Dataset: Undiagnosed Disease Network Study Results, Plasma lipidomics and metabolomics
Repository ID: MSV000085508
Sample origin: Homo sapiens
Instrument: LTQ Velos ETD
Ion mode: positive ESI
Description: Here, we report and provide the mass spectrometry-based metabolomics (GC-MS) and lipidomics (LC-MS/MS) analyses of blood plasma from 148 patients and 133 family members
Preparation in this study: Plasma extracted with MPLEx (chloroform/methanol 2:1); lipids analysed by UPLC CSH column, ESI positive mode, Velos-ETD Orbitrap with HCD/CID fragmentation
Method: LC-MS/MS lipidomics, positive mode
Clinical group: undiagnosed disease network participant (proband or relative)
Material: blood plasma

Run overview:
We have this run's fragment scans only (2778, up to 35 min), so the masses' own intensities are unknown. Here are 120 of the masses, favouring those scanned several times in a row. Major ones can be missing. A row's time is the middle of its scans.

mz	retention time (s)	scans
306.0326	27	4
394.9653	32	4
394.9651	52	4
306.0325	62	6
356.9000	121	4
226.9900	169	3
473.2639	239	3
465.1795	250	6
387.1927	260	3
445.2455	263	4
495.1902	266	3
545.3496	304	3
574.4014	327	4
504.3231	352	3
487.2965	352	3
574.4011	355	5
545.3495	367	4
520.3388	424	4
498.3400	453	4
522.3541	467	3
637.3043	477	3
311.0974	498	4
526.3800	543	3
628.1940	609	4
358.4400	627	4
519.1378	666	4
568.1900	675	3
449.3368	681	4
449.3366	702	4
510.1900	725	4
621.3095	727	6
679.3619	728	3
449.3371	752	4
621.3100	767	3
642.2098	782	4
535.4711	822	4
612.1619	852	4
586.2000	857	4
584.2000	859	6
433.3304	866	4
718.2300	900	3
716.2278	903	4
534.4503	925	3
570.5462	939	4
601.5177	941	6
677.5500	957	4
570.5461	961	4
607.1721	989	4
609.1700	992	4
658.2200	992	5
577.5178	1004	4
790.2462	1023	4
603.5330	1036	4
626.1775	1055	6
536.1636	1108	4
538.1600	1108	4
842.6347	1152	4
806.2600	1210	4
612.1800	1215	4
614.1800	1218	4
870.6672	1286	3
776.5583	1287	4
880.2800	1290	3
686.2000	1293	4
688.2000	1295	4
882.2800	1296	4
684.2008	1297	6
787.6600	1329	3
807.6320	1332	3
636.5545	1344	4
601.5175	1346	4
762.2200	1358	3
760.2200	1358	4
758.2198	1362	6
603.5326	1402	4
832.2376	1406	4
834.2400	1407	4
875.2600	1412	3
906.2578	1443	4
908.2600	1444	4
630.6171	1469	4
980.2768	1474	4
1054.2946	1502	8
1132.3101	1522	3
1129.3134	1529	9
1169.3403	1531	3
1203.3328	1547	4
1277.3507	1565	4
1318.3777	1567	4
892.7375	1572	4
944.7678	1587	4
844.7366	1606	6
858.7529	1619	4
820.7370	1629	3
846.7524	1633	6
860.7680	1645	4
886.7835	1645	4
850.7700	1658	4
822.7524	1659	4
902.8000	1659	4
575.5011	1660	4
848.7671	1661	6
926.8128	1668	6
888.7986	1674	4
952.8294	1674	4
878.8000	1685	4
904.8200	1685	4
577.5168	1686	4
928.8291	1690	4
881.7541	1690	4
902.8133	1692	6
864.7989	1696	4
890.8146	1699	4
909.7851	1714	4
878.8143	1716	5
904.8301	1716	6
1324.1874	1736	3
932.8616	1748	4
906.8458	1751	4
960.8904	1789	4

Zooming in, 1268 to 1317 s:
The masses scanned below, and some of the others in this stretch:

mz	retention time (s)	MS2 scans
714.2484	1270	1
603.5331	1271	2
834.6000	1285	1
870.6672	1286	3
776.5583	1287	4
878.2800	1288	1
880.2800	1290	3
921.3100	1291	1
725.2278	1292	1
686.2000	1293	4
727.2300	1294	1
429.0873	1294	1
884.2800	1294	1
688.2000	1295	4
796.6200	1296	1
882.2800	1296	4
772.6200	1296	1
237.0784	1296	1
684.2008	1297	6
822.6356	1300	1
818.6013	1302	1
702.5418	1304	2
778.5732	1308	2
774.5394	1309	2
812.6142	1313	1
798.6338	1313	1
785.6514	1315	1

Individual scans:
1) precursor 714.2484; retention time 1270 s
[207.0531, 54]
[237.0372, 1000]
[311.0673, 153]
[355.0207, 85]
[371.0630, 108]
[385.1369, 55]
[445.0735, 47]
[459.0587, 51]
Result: Formula candidates: C37H41NNaO12+ 0.12.

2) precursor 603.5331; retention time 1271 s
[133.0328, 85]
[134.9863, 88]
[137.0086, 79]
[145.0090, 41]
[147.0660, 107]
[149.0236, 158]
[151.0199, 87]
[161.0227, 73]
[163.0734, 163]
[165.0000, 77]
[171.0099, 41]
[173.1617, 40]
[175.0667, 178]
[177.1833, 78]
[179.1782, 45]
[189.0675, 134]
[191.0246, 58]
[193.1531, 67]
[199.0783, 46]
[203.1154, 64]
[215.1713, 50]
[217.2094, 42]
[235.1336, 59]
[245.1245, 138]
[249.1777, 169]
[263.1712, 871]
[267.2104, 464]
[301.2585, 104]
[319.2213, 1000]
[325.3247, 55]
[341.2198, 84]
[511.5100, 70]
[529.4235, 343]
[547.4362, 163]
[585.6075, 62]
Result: Tentative composition C39H71O4+. A better scan would help confirm this. Some main peaks are unassigned, so the spectrum may be mixed.

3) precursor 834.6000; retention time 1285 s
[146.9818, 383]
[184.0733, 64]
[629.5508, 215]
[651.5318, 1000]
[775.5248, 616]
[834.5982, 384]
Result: Tentative composition C46H86NNaO8P+. Estimated probability 0.59.
Peak assignments: 146.9818 = C2H5NaO4P+; 629.5508 = C41H73O4+; 775.5248 = C43H77NaO8P+ loss of C3H9N; 834.5982 = precursor

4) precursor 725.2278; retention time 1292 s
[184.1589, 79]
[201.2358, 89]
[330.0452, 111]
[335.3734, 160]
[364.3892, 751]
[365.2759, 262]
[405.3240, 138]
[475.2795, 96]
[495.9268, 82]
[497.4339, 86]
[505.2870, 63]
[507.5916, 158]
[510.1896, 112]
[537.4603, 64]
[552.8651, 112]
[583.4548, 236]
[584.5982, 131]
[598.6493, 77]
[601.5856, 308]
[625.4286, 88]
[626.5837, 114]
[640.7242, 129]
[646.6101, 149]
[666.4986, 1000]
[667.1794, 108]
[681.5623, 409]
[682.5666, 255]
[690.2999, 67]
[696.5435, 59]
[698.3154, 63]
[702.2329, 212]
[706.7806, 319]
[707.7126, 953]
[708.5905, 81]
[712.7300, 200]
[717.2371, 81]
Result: Tentative composition C33H41O18+. A better scan would help confirm this. Some main peaks are unassigned, so the spectrum may be mixed.

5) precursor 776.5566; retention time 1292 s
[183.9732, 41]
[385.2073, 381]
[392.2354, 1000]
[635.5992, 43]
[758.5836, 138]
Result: Tentative composition C45H79NO7P+. Estimated probability 0.57.

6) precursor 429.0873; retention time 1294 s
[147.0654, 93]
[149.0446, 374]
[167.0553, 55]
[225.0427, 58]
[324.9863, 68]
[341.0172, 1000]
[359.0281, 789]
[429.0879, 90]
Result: Reads as siloxane background ion. Estimated probability 0.95.

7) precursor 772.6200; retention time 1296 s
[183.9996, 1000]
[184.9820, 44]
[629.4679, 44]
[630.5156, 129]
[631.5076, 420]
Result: Tentatively the lipid PC O-36:2 (C44H86NO7P, [M+H]+). A better scan would help confirm this. Estimated probability 0.60.
Peak assignments: 183.9996 = C3H7NO6P+; 631.5076 = C36H72O6P+

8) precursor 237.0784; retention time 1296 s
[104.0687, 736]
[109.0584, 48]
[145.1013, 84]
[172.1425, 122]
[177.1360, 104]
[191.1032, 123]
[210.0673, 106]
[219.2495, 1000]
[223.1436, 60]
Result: Neutral losses: HCN to 210.0673. Fragments with one fitting formula: 145.1013 C11H13+.

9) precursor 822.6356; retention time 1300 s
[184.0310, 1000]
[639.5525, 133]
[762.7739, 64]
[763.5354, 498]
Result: Ion C48H89NO7P+, likely [M+H]+ of C48H88NO7P; structure open. A better scan would help confirm this. Estimated probability 0.75.

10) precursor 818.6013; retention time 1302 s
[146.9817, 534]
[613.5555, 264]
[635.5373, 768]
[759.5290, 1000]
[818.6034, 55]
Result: Ion C46H86NNaO7P+, likely [M+Na]+ of C46H86NO7P; structure open. Estimated probability 0.99.
Peak assignments: 146.9817 = C2H5NaO4P+; 613.5555 = C41H73O3+; 759.5290 = C43H77NaO7P+ loss of C3H9N; 818.6034 = precursor

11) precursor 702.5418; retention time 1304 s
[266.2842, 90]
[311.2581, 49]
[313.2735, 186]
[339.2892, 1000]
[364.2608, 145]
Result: Ion C39H77NO7P+, likely [M+H]+ of C39H76NO7P; structure open. Estimated probability 0.99.
Peak assignments: 266.2842 = C18H36N+; 311.2581 = C19H35O3+; 313.2735 = C19H37O3+; 339.2892 = C21H39O3+; 364.2608 = C18H39NO4P+

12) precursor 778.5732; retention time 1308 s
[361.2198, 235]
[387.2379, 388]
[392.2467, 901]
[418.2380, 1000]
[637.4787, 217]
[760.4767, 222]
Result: Composition C45H81NO7P+; not identified further. Estimated probability 0.98. Likely class: Glycerophospholipids. A better scan would help confirm this.
Peak assignments: 392.2467 = C23H37O3P+•; 418.2380 = C27H32NO3+

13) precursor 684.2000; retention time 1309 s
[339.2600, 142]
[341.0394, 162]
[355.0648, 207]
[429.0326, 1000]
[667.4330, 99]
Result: Reads as siloxane background ion. A better scan would help confirm this. Estimated probability 0.93.

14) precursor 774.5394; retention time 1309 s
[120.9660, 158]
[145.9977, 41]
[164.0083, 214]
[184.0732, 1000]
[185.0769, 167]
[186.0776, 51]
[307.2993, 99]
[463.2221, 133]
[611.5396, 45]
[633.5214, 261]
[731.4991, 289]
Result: Tentative composition C43H78NNaO7P+. Estimated probability 0.76. Likely class: Glycerophospholipids. A better scan would help confirm this.
Peak assignments: 145.9977 = C2H6NNaO3P+; 164.0083 = C2H8NNaO4P+; 307.2993 = C21H39O+; 463.2221 = C23H37NaO6P+; 731.4991 = C41H73NaO7P+ loss of C2H5N

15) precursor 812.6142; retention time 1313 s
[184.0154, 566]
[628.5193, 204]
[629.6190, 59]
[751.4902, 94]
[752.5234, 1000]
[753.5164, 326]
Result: Tentative composition C46H87NO8P+. A better scan would help confirm this. Some main peaks are unassigned, so the spectrum may be mixed.

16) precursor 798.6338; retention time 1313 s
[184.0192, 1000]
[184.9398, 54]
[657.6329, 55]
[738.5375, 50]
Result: Tentative composition C46H89NO7P+. A better scan would help confirm this. Some main peaks are unassigned, so the spectrum may be mixed.

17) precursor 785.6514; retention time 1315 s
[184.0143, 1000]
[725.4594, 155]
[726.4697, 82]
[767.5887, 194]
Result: Composition C45H90N2O6P+; not identified further. A better scan would help confirm this.

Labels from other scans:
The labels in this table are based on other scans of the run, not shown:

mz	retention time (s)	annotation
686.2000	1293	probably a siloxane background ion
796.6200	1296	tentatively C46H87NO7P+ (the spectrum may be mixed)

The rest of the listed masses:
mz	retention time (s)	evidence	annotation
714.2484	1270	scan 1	not assigned
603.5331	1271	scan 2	tentatively C39H71O4+ (the spectrum may be mixed)
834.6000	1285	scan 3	tentatively C46H86NNaO8P+
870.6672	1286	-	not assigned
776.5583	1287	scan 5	tentatively C45H79NO7P+
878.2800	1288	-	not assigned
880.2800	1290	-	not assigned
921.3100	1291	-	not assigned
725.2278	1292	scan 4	tentatively C33H41O18+ (the spectrum may be mixed)
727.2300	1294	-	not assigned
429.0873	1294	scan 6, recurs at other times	probably a siloxane background ion (perhaps background, or a peak's tail)
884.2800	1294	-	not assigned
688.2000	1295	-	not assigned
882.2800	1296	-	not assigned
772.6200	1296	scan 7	tentatively PC O-36:2, C44H86NO7P [M+H]+
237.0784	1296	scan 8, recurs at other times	not assigned (perhaps background, or a peak's tail)
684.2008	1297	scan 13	probably a siloxane background ion
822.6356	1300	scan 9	probably C48H88NO7P [M+H]+
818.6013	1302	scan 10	probably C46H86NO7P [M+Na]+
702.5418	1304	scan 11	probably C39H76NO7P [M+H]+
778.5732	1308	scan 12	probably C45H81NO7P+
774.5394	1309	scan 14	tentatively C43H78NNaO7P+
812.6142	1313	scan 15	tentatively C46H87NO8P+ (the spectrum may be mixed)
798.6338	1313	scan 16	tentatively C46H89NO7P+ (the spectrum may be mixed)
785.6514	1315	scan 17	probably C45H90N2O6P+